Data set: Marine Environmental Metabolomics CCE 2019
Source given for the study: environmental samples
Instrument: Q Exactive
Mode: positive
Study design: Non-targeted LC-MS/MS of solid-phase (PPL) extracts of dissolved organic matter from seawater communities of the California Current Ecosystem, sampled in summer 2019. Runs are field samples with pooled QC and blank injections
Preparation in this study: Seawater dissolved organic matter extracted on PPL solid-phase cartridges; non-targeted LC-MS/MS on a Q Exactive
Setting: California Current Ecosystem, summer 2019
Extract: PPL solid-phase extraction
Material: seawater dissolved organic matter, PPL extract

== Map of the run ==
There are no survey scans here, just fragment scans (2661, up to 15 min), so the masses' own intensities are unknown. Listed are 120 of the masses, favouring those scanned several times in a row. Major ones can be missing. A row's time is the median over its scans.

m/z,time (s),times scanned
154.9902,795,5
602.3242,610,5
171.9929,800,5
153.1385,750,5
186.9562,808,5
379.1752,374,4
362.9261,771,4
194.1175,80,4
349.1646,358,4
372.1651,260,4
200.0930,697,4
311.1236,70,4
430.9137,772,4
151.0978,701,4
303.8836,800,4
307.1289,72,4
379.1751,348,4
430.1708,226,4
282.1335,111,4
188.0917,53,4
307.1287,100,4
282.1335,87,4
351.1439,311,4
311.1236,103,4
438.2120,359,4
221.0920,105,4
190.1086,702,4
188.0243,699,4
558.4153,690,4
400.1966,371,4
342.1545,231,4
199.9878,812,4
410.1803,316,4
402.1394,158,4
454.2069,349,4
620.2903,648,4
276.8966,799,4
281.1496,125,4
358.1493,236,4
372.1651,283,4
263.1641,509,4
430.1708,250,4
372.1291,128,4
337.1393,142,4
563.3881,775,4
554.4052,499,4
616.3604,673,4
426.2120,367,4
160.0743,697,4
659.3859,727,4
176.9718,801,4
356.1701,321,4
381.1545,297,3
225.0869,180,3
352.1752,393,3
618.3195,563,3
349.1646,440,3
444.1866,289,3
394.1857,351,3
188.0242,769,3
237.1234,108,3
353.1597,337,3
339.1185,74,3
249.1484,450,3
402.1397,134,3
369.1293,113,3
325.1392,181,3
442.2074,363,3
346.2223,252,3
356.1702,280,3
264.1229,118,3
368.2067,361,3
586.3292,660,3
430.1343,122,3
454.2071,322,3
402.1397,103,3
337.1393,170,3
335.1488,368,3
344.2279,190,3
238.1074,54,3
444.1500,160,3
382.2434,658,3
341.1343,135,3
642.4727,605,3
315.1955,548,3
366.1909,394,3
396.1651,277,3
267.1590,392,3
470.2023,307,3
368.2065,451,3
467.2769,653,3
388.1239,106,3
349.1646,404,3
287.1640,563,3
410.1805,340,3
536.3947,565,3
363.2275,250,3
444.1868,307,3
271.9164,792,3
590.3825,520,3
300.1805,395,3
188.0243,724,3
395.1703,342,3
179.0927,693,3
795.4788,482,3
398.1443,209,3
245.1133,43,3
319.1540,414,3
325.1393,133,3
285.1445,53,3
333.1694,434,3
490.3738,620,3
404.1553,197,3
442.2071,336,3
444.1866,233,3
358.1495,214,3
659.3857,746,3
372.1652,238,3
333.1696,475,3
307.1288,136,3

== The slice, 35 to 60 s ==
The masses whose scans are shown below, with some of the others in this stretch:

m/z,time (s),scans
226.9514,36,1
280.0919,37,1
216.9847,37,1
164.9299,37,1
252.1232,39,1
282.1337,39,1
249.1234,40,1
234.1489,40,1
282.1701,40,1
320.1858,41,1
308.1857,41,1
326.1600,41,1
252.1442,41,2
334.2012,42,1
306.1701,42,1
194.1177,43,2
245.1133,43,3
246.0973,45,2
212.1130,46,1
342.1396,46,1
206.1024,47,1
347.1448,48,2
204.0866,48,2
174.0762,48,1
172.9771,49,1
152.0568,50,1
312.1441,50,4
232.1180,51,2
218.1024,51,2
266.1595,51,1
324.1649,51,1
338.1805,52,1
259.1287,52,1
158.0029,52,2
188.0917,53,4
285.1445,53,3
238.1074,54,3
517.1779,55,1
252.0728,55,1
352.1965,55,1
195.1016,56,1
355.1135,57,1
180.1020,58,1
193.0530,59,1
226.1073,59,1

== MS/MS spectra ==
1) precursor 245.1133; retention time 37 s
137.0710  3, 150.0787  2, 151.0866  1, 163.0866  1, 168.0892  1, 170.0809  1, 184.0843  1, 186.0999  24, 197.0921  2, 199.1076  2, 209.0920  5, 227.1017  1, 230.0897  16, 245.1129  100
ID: Ion formula C10H17N2O5+; adduct and structure open. Likely class: Carboxylic acids and derivatives.
Peak formulas, by exact mass: m/z 245.1129 precursor | m/z 230.0897 C9H14N2O5+• | m/z 209.0920 C10H13N2O3+ (loss of 2 H2O) | m/z 199.1076 C9H15N2O3+ (loss of CH2O2) | m/z 197.0921 C9H13N2O3+ (loss of CH4O2) | m/z 151.0866 C8H11N2O+ (loss of C2H6O4) | m/z 137.0710 C7H9N2O+

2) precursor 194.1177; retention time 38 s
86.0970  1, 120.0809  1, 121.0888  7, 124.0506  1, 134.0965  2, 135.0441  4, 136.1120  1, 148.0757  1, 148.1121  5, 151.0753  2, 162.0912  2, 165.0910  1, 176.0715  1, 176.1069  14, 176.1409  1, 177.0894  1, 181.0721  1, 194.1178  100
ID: Ion formula C11H16NO2+; adduct and structure open.
Peak formulas, by exact mass: m/z 194.1178 precursor | m/z 176.1069 C11H14NO+ (loss of H2O) | m/z 165.0910 C10H13O2+ (loss of CH3N) | m/z 162.0912 C10H12NO+ (loss of CH4O) | m/z 151.0753 C9H11O2+ (loss of C2H5N) | m/z 148.1121 C10H14N+ (loss of CH2O2) | m/z 148.0757 C9H10NO+ (loss of C2H6O) | m/z 136.1120 C9H14N+ (loss of C2H2O2) | m/z 135.0441 C8H7O2+ (loss of C3H9N) | m/z 134.0965 C9H12N+ (loss of C2H4O2) | m/z 120.0809 C8H10N+ (loss of C3H6O2) | m/z 86.0970 C5H12N+

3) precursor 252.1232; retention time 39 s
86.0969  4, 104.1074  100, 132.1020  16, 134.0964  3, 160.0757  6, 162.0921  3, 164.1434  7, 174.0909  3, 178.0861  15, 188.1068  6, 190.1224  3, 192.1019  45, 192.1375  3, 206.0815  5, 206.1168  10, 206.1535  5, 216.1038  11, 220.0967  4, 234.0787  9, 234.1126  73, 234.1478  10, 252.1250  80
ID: C13H18NO4+; most likely C13H17NO4 as [M+H]+. No structure assigned.
Peak formulas, by exact mass: m/z 252.1250 precursor | m/z 234.1126 C13H16NO3+ (loss of H2O) | m/z 206.0815 C11H12NO3+ (loss of C2H6O) | m/z 192.1019 C11H14NO2+ (loss of C2H4O2) | m/z 188.1068 C12H14NO+ (loss of CH2O2 + H2O) | m/z 178.0861 C10H12NO2+ (loss of C3H6O2) | m/z 164.1434 C11H18N+ (loss of C2O4) | m/z 160.0757 C10H10NO+ (loss of C3H8O3) | m/z 132.1020 C6H14NO2+ | m/z 104.1074 C5H14NO+ | m/z 86.0969 C5H12N+

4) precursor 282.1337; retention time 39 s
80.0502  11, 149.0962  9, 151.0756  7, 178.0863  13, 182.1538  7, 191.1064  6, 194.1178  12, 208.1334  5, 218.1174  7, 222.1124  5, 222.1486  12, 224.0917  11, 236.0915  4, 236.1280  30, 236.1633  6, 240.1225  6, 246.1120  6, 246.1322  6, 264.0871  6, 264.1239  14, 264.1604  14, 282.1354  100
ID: C14H20NO5+; most likely C14H19NO5 as [M+H]+. No structure assigned.
Peak formulas, by exact mass: m/z 282.1354 precursor | m/z 264.1239 C14H18NO4+ (loss of H2O) | m/z 236.1280 C13H18NO3+ (loss of CH2O2) | m/z 236.0915 C12H14NO4+ (loss of C2H6O) | m/z 224.0917 C11H14NO4+ (loss of C3H6O) | m/z 222.1124 C12H16NO3+ (loss of C2H4O2) | m/z 218.1174 C13H16NO2+ (loss of CH2O2 + H2O) | m/z 208.1334 C12H18NO2+ (loss of C2H2O3) | m/z 194.1178 C11H16NO2+ (loss of C3H4O3) | m/z 191.1064 C12H15O2+ (loss of C2H5NO3) | m/z 182.1538 C11H20NO+ (loss of C3O4) | m/z 178.0863 C10H12NO2+ | m/z 151.0756 C9H11O2+ | m/z 149.0962 C10H13O+ | m/z 80.0502 C5H6N+

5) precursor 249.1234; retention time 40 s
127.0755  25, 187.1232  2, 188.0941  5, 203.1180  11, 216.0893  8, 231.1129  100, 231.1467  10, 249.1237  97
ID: C13H17N2O3+; most likely C13H16N2O3 as [M+H]+. No structure assigned.
Chance of each structure for C13H16N2O3 [M+H]+: Cc1c(N)c(O)c2c(C)c3n(c2c1O)CCC3O (0.05) | Cc1c(CO)c2c(n1C)C(=O)C=C(N(C)C)C2=O (0.05) | CC1=C(N2CC2)C(=O)C(CCO)=C(N2CC2)C1=O (0.03) | none of these (0.87)
Peak formulas, by exact mass: m/z 249.1237 precursor | m/z 231.1129 C13H15N2O2+ (loss of H2O) | m/z 203.1180 C12H15N2O+ (loss of CH2O2) | m/z 127.0755 C7H11O2+

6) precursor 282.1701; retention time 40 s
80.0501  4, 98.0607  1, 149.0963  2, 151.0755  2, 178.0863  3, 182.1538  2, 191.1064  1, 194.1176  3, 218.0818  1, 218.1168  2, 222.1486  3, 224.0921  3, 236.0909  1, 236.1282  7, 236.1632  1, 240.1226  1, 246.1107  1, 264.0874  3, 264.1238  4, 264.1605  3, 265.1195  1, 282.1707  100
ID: Ion formula C15H24NO4+; adduct and structure open.
Peak formulas, by exact mass: m/z 282.1707 precursor | m/z 264.1605 C15H22NO3+ (loss of H2O) | m/z 236.1282 C13H18NO3+ (loss of C2H6O) | m/z 224.0921 C11H14NO4+ (loss of C4H10) | m/z 222.1486 C13H20NO2+ (loss of C2H4O2) | m/z 194.1176 C11H16NO2+ (loss of C4H8O2) | m/z 191.1064 C12H15O2+ (loss of C3H9NO2) | m/z 182.1538 C11H20NO+ | m/z 178.0863 C10H12NO2+ | m/z 151.0755 C9H11O2+ | m/z 149.0963 C10H13O+ | m/z 98.0607 C5H8NO+ | m/z 80.0501 C5H6N+

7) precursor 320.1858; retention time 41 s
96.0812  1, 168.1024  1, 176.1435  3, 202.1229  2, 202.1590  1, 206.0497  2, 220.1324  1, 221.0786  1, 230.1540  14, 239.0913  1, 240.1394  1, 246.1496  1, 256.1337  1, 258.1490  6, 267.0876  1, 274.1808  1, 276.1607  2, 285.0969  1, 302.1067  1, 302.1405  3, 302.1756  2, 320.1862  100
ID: Tentative composition C18H26NO4+.
Peak formulas, by exact mass: m/z 320.1862 precursor | m/z 302.1756 C18H24NO3+ (loss of H2O) | m/z 276.1607 C16H22NO3+ (loss of C2H4O) | m/z 274.1808 C17H24NO2+ (loss of CH2O2) | m/z 258.1490 C16H20NO2+ (loss of C2H6O2) | m/z 256.1337 C16H18NO2+ | m/z 246.1496 C15H20NO2+ (loss of C3H6O2) | m/z 240.1394 C16H18NO+ | m/z 230.1540 C15H20NO+ (loss of C3H6O3) | m/z 202.1590 C14H20N+ | m/z 202.1229 C13H16NO+ | m/z 176.1435 C12H18N+ | m/z 168.1024 C9H14NO2+ | m/z 96.0812 C6H10N+

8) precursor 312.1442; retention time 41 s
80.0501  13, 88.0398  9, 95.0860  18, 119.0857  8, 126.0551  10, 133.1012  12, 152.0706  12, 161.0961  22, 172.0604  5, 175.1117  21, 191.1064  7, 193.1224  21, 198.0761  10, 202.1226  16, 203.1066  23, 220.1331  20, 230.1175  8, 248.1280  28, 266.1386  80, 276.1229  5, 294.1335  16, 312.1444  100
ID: C15H22NO6+; most likely C15H21NO6 as [M+H]+. No structure assigned. Likely class: Carboxylic acids and derivatives.
Chance of each structure for C15H21NO6 [M+H]+: Domoic acid, CC(=CC=CC(C)C(=O)O)C1CNC(C(=O)O)C1CC(=O)O (0.28) | none of these (0.72)
Peak formulas, by exact mass: m/z 312.1444 precursor | m/z 276.1229 C15H18NO4+ (loss of 2 H2O) | m/z 266.1386 C14H20NO4+ (loss of CH2O2) | m/z 248.1280 C14H18NO3+ (loss of CH2O2 + H2O) | m/z 230.1175 C14H16NO2+ | m/z 220.1331 C13H18NO2+ (loss of C2H4O4) | m/z 203.1066 C13H15O2+ | m/z 202.1226 C13H16NO+ | m/z 198.0761 C9H12NO4+ | m/z 193.1224 C12H17O2+ | m/z 191.1064 C12H15O2+ | m/z 175.1117 C12H15O+ | m/z 172.0604 C7H10NO4+ | m/z 161.0961 C11H13O+ | m/z 152.0706 C8H10NO2+ | m/z 126.0551 C6H8NO2+ | m/z 119.0857 C9H11+ | m/z 95.0860 C7H11+ | m/z 88.0398 C3H6NO2+ | m/z 80.0501 C5H6N+

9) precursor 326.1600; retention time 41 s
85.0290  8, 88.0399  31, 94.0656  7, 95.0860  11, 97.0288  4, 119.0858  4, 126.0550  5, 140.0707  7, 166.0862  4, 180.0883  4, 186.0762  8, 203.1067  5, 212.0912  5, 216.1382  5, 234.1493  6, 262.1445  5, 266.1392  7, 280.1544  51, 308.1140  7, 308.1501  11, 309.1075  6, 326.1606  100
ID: C16H24NO6+; most likely C16H23NO6 as [M+H]+. No structure assigned. Likely class: Carboxylic acids and derivatives.
Peak formulas, by exact mass: m/z 326.1606 precursor | m/z 308.1501 C16H22NO5+ (loss of H2O) | m/z 280.1544 C15H22NO4+ (loss of CH2O2) | m/z 266.1392 C14H20NO4+ (loss of C2H4O2) | m/z 262.1445 C15H20NO3+ (loss of CH2O2 + H2O) | m/z 234.1493 C14H20NO2+ (loss of C2H4O4) | m/z 216.1382 C14H18NO+ | m/z 203.1067 C13H15O2+ | m/z 186.0762 C8H12NO4+ | m/z 166.0862 C9H12NO2+ | m/z 140.0707 C7H10NO2+ | m/z 126.0550 C6H8NO2+ | m/z 119.0858 C9H11+ | m/z 97.0288 C5H5O2+ | m/z 95.0860 C7H11+ | m/z 94.0656 C6H8N+ | m/z 88.0399 C3H6NO2+ | m/z 85.0290 C4H5O2+

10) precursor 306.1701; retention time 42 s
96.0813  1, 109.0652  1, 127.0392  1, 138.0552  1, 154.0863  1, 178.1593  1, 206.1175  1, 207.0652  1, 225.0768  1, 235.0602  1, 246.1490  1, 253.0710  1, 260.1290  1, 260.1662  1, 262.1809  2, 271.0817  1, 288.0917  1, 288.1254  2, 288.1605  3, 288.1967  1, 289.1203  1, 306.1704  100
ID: Ion formula C17H24NO4+; adduct and structure open.
Peak formulas, by exact mass: m/z 306.1704 precursor | m/z 288.1605 C17H22NO3+ (loss of H2O) | m/z 262.1809 C16H24NO2+ (loss of CO2) | m/z 260.1662 C16H22NO2+ (loss of CH2O2) | m/z 260.1290 C15H18NO3+ (loss of C2H6O) | m/z 246.1490 C15H20NO2+ (loss of C2H4O2) | m/z 207.0652 C11H11O4+ (loss of C6H13N) | m/z 206.1175 C12H16NO2+ | m/z 178.1593 C12H20N+ | m/z 154.0863 C8H12NO2+ | m/z 138.0552 C7H8NO2+ | m/z 127.0392 C6H7O3+ | m/z 109.0652 C7H9O+ | m/z 96.0813 C6H10N+

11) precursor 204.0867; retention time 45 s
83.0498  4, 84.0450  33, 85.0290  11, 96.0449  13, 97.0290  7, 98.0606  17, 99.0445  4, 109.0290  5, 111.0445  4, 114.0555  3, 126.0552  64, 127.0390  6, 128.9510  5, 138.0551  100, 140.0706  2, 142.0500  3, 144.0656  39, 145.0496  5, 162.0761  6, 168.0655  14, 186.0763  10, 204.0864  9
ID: Ion formula C8H14NO5+; adduct and structure open.
Peak formulas, by exact mass: m/z 204.0864 precursor | m/z 186.0763 C8H12NO4+ (loss of H2O) | m/z 168.0655 C8H10NO3+ (loss of 2 H2O) | m/z 162.0761 C6H12NO4+ (loss of C2H2O) | m/z 145.0496 C6H9O4+ (loss of C2H5NO) | m/z 144.0656 C6H10NO3+ (loss of C2H4O2) | m/z 138.0551 C7H8NO2+ | m/z 127.0390 C6H7O3+ (loss of C2H7NO2) | m/z 126.0552 C6H8NO2+ (loss of C2H6O3) | m/z 111.0445 C6H7O2+ (loss of C2H7NO3) | m/z 109.0290 C6H5O2+ | m/z 99.0445 C5H7O2+ | m/z 98.0606 C5H8NO+ | m/z 97.0290 C5H5O2+ | m/z 96.0449 C5H6NO+ | m/z 85.0290 C4H5O2+ | m/z 84.0450 C4H6NO+

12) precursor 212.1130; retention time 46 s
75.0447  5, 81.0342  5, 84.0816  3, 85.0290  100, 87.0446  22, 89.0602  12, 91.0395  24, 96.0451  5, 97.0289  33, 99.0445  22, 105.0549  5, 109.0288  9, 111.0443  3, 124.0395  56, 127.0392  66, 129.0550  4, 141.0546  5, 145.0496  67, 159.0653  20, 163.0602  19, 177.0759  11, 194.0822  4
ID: Ion formula C7H18NO6+; adduct and structure open. Likely class: Organooxygen compounds.
Peak formulas, by exact mass: m/z 177.0759 C7H13O5+ (loss of H2O + NH3) | m/z 163.0602 C6H11O5+ | m/z 159.0653 C7H11O4+ (loss of 2 H2O + NH3) | m/z 145.0496 C6H9O4+ | m/z 141.0546 C7H9O3+ | m/z 127.0392 C6H7O3+ | m/z 109.0288 C6H5O2+ | m/z 105.0549 C4H9O3+ | m/z 99.0445 C5H7O2+ | m/z 97.0289 C5H5O2+ | m/z 91.0395 C3H7O3+ | m/z 89.0602 C4H9O2+ | m/z 87.0446 C4H7O2+ | m/z 85.0290 C4H5O2+ | m/z 81.0342 C5H5O+ | m/z 75.0447 C3H7O2+

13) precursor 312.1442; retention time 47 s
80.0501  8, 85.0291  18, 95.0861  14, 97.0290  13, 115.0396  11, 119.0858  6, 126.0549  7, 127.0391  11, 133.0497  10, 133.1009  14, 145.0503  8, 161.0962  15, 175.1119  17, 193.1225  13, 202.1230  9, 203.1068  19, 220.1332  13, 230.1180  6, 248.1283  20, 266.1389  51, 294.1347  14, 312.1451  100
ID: C15H22NO6+; most likely C15H21NO6 as [M+H]+. No structure assigned.
Chance of each structure for C15H21NO6 [M+H]+: Domoic acid, CC(=CC=CC(C)C(=O)O)C1CNC(C(=O)O)C1CC(=O)O (0.11) | none of these (0.89)
Peak formulas, by exact mass: m/z 312.1451 precursor | m/z 294.1347 C15H20NO5+ (loss of H2O) | m/z 266.1389 C14H20NO4+ (loss of CH2O2) | m/z 248.1283 C14H18NO3+ (loss of CH2O2 + H2O) | m/z 230.1180 C14H16NO2+ | m/z 220.1332 C13H18NO2+ (loss of C2H4O4) | m/z 203.1068 C13H15O2+ | m/z 202.1230 C13H16NO+ | m/z 193.1225 C12H17O2+ | m/z 175.1119 C12H15O+ | m/z 161.0962 C11H13O+ | m/z 145.0503 C6H9O4+ | m/z 133.0497 C5H9O4+ | m/z 127.0391 C6H7O3+ | m/z 126.0549 C6H8NO2+ | m/z 119.0858 C9H11+ | m/z 115.0396 C5H7O3+ | m/z 97.0290 C5H5O2+ | m/z 95.0861 C7H11+ | m/z 85.0291 C4H5O2+ | m/z 80.0501 C5H6N+

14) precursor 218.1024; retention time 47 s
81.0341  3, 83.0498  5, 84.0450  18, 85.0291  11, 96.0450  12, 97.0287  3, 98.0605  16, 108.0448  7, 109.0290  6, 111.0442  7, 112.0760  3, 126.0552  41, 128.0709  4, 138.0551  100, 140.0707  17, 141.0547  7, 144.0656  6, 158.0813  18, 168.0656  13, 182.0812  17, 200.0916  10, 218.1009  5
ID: Ion formula C9H16NO5+; adduct and structure open.
Peak formulas, by exact mass: m/z 218.1009 precursor | m/z 200.0916 C9H14NO4+ (loss of H2O) | m/z 182.0812 C9H12NO3+ (loss of 2 H2O) | m/z 168.0656 C8H10NO3+ | m/z 158.0813 C7H12NO3+ (loss of C2H4O2) | m/z 144.0656 C6H10NO3+ (loss of C3H6O2) | m/z 141.0547 C7H9O3+ (loss of C2H7NO2) | m/z 140.0707 C7H10NO2+ (loss of C2H6O3) | m/z 138.0551 C7H8NO2+ | m/z 126.0552 C6H8NO2+ (loss of C3H8O3) | m/z 111.0442 C6H7O2+ | m/z 109.0290 C6H5O2+ | m/z 108.0448 C6H6NO+ | m/z 98.0605 C5H8NO+ | m/z 96.0450 C5H6NO+ | m/z 85.0291 C4H5O2+ | m/z 84.0450 C4H6NO+ | m/z 83.0498 C5H7O+

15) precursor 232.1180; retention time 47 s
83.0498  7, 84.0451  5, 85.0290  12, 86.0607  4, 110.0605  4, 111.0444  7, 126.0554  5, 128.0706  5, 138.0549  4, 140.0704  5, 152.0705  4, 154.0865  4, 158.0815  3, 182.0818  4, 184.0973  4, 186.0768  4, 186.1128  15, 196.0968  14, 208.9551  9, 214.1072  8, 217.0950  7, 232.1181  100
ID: Ion formula C10H18NO5+; adduct and structure open.
Peak formulas, by exact mass: m/z 232.1181 precursor | m/z 214.1072 C10H16NO4+ (loss of H2O) | m/z 196.0968 C10H14NO3+ (loss of 2 H2O) | m/z 186.1128 C9H16NO3+ (loss of CH2O2) | m/z 186.0768 C8H12NO4+ (loss of C2H6O) | m/z 184.0973 C9H14NO3+ (loss of CH4O2) | m/z 182.0818 C9H12NO3+ | m/z 158.0815 C7H12NO3+ (loss of C3H6O2) | m/z 154.0865 C8H12NO2+ (loss of C2H6O3) | m/z 152.0705 C8H10NO2+ | m/z 140.0704 C7H10NO2+ (loss of C3H8O3) | m/z 138.0549 C7H8NO2+ | m/z 128.0706 C6H10NO2+ | m/z 126.0554 C6H8NO2+ | m/z 111.0444 C6H7O2+ | m/z 110.0605 C6H8NO+ | m/z 86.0607 C4H8NO+ | m/z 85.0290 C4H5O2+ | m/z 84.0451 C4H6NO+ | m/z 83.0498 C5H7O+

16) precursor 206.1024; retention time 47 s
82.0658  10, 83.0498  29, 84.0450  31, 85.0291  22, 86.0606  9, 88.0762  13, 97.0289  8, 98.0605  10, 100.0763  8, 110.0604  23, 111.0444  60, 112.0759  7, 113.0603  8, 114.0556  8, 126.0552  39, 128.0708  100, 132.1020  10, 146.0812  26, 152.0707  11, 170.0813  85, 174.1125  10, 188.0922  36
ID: Ion formula C8H16NO5+; adduct and structure open.
Peak formulas, by exact mass: m/z 188.0922 C8H14NO4+ (loss of H2O) | m/z 170.0813 C8H12NO3+ (loss of 2 H2O) | m/z 152.0707 C8H10NO2+ (loss of 3 H2O) | m/z 146.0812 C6H12NO3+ (loss of C2H4O2) | m/z 132.1020 C6H14NO2+ (loss of C2H2O3) | m/z 128.0708 C6H10NO2+ (loss of C2H6O3) | m/z 126.0552 C6H8NO2+ | m/z 114.0556 C5H8NO2+ (loss of C3H8O3) | m/z 113.0603 C6H9O2+ (loss of C2H7NO3) | m/z 112.0759 C6H10NO+ (loss of C2H6O4) | m/z 111.0444 C6H7O2+ | m/z 110.0604 C6H8NO+ | m/z 100.0763 C5H10NO+ | m/z 98.0605 C5H8NO+ | m/z 97.0289 C5H5O2+ | m/z 88.0762 C4H10NO+ | m/z 86.0606 C4H8NO+ | m/z 85.0291 C4H5O2+ | m/z 84.0450 C4H6NO+ | m/z 83.0498 C5H7O+ | m/z 82.0658 C5H8N+

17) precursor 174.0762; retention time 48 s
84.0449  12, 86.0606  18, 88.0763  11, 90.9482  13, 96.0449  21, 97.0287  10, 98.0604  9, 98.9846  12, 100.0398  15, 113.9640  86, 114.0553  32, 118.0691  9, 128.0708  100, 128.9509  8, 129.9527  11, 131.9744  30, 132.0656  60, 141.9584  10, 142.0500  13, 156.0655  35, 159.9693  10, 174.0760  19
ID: C7H12NO4+; most likely C7H11NO4 as [M+H]+. No structure assigned.
Peak formulas, by exact mass: m/z 174.0760 precursor | m/z 156.0655 C7H10NO3+ (loss of H2O) | m/z 142.0500 C6H8NO3+ (loss of CH4O) | m/z 132.0656 C5H10NO3+ (loss of C2H2O) | m/z 128.0708 C6H10NO2+ (loss of CH2O2) | m/z 114.0553 C5H8NO2+ (loss of C2H4O2) | m/z 100.0398 C4H6NO2+ (loss of C3H6O2) | m/z 98.0604 C5H8NO+ (loss of C2H4O3) | m/z 97.0287 C5H5O2+ (loss of C2H7NO2) | m/z 96.0449 C5H6NO+ (loss of C2H6O3) | m/z 88.0763 C4H10NO+ (loss of C3H2O3) | m/z 86.0606 C4H8NO+ (loss of C3H4O3) | m/z 84.0449 C4H6NO+ (loss of C3H6O3)

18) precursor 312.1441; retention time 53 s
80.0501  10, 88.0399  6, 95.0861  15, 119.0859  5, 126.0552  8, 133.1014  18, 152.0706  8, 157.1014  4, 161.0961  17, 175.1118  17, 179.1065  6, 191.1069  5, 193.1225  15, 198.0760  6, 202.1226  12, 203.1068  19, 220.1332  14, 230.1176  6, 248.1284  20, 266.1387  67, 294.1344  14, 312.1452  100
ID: C15H22NO6+; most likely C15H21NO6 as [M+H]+. No structure assigned.
Chance of each structure for C15H21NO6 [M+H]+: Domoic acid, CC(=CC=CC(C)C(=O)O)C1CNC(C(=O)O)C1CC(=O)O (0.11) | none of these (0.89)
Peak formulas, by exact mass: m/z 312.1452 precursor | m/z 294.1344 C15H20NO5+ (loss of H2O) | m/z 266.1387 C14H20NO4+ (loss of CH2O2) | m/z 248.1284 C14H18NO3+ (loss of CH2O2 + H2O) | m/z 230.1176 C14H16NO2+ | m/z 220.1332 C13H18NO2+ (loss of C2H4O4) | m/z 203.1068 C13H15O2+ | m/z 202.1226 C13H16NO+ | m/z 198.0760 C9H12NO4+ | m/z 193.1225 C12H17O2+ | m/z 191.1069 C12H15O2+ | m/z 179.1065 C11H15O2+ | m/z 175.1118 C12H15O+ | m/z 161.0961 C11H13O+ | m/z 157.1014 C12H13+ | m/z 152.0706 C8H10NO2+ | m/z 126.0552 C6H8NO2+ | m/z 119.0859 C9H11+ | m/z 95.0861 C7H11+ | m/z 88.0399 C3H6NO2+ | m/z 80.0501 C5H6N+

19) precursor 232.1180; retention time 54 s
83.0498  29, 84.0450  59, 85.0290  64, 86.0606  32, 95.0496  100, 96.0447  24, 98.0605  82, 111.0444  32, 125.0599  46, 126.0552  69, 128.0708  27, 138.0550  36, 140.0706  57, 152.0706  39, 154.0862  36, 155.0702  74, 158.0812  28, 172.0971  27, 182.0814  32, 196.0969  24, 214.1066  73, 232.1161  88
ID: Ion formula C10H18NO5+; adduct and structure open.
Peak formulas, by exact mass: m/z 232.1161 precursor | m/z 196.0969 C10H14NO3+ (loss of 2 H2O) | m/z 182.0814 C9H12NO3+ | m/z 172.0971 C8H14NO3+ (loss of C2H4O2) | m/z 158.0812 C7H12NO3+ (loss of C3H6O2) | m/z 155.0702 C8H11O3+ (loss of C2H7NO2) | m/z 154.0862 C8H12NO2+ (loss of C2H6O3) | m/z 152.0706 C8H10NO2+ | m/z 140.0706 C7H10NO2+ (loss of C3H8O3) | m/z 138.0550 C7H8NO2+ | m/z 128.0708 C6H10NO2+ | m/z 126.0552 C6H8NO2+ | m/z 125.0599 C7H9O2+ | m/z 111.0444 C6H7O2+ | m/z 98.0605 C5H8NO+ | m/z 96.0447 C5H6NO+ | m/z 95.0496 C6H7O+ | m/z 86.0606 C4H8NO+ | m/z 85.0290 C4H5O2+ | m/z 84.0450 C4H6NO+ | m/z 83.0498 C5H7O+

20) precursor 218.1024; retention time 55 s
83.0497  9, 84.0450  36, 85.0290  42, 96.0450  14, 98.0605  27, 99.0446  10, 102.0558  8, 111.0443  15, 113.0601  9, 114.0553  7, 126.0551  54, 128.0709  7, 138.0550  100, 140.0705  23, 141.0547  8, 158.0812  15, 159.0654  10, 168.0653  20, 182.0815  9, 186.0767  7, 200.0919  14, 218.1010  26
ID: Ion formula C9H16NO5+; adduct and structure open.
Peak formulas, by exact mass: m/z 218.1010 precursor | m/z 200.0919 C9H14NO4+ (loss of H2O) | m/z 186.0767 C8H12NO4+ (loss of CH4O) | m/z 182.0815 C9H12NO3+ (loss of 2 H2O) | m/z 168.0653 C8H10NO3+ | m/z 159.0654 C7H11O4+ (loss of C2H5NO) | m/z 158.0812 C7H12NO3+ (loss of C2H4O2) | m/z 141.0547 C7H9O3+ (loss of C2H7NO2) | m/z 140.0705 C7H10NO2+ (loss of C2H6O3) | m/z 138.0550 C7H8NO2+ | m/z 128.0709 C6H10NO2+ (loss of C3H6O3) | m/z 126.0551 C6H8NO2+ (loss of C3H8O3) | m/z 114.0553 C5H8NO2+ | m/z 113.0601 C6H9O2+ | m/z 111.0443 C6H7O2+ | m/z 102.0558 C4H8NO2+ | m/z 99.0446 C5H7O2+ | m/z 98.0605 C5H8NO+ | m/z 96.0450 C5H6NO+ | m/z 85.0290 C4H5O2+ | m/z 84.0450 C4H6NO+ | m/z 83.0497 C5H7O+

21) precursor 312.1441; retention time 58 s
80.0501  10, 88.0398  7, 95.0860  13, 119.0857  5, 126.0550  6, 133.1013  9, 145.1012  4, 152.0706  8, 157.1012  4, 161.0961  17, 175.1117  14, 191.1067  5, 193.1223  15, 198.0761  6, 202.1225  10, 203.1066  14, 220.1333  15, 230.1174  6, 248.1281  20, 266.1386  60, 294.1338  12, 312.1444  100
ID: C15H22NO6+; most likely C15H21NO6 as [M+H]+. No structure assigned.
Chance of each structure for C15H21NO6 [M+H]+: Domoic acid, CC(=CC=CC(C)C(=O)O)C1CNC(C(=O)O)C1CC(=O)O (0.11) | none of these (0.89)
Peak formulas, by exact mass: m/z 312.1444 precursor | m/z 294.1338 C15H20NO5+ (loss of H2O) | m/z 266.1386 C14H20NO4+ (loss of CH2O2) | m/z 248.1281 C14H18NO3+ (loss of CH2O2 + H2O) | m/z 230.1174 C14H16NO2+ | m/z 220.1333 C13H18NO2+ (loss of C2H4O4) | m/z 203.1066 C13H15O2+ | m/z 202.1225 C13H16NO+ | m/z 198.0761 C9H12NO4+ | m/z 193.1223 C12H17O2+ | m/z 191.1067 C12H15O2+ | m/z 175.1117 C12H15O+ | m/z 161.0961 C11H13O+ | m/z 157.1012 C12H13+ | m/z 152.0706 C8H10NO2+ | m/z 126.0550 C6H8NO2+ | m/z 119.0857 C9H11+ | m/z 95.0860 C7H11+ | m/z 88.0398 C3H6NO2+ | m/z 80.0501 C5H6N+

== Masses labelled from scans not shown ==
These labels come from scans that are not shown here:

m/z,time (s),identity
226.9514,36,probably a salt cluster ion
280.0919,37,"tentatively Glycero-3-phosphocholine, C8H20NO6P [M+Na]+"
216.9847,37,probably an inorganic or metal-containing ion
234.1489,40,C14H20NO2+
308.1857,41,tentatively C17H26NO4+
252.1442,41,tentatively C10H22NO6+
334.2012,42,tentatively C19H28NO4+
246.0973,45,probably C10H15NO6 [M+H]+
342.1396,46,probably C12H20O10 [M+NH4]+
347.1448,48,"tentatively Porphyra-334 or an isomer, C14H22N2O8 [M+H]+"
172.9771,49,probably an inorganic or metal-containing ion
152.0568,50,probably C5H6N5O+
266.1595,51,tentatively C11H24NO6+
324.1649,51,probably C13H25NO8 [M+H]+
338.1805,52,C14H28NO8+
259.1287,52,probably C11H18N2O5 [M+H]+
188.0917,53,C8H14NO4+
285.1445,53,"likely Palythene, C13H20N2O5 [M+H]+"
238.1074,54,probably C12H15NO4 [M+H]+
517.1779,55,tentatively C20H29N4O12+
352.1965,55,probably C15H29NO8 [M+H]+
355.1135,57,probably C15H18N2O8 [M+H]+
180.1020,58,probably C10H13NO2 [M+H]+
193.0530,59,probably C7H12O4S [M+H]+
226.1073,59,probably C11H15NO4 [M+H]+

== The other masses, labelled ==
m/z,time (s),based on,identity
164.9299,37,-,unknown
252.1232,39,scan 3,probably C13H17NO4 [M+H]+
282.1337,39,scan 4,probably C14H19NO5 [M+H]+
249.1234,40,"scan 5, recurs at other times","probably C13H16N2O3 [M+H]+ (perhaps background, or a peak's tail)"
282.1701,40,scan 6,C15H24NO4+
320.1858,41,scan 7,tentatively C18H26NO4+
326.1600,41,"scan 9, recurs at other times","probably C16H23NO6 [M+H]+ (perhaps background, or a peak's tail)"
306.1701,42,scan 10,C17H24NO4+
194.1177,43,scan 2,C11H16NO2+
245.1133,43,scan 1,C10H17N2O5+
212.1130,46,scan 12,C7H18NO6+
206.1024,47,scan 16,C8H16NO5+
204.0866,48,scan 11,C8H14NO5+
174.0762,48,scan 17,probably C7H11NO4 [M+H]+
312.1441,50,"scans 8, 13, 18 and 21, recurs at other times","probably C15H21NO6 [M+H]+ (perhaps background, or a peak's tail)"
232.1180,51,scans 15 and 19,C10H18NO5+
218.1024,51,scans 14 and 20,C9H16NO5+
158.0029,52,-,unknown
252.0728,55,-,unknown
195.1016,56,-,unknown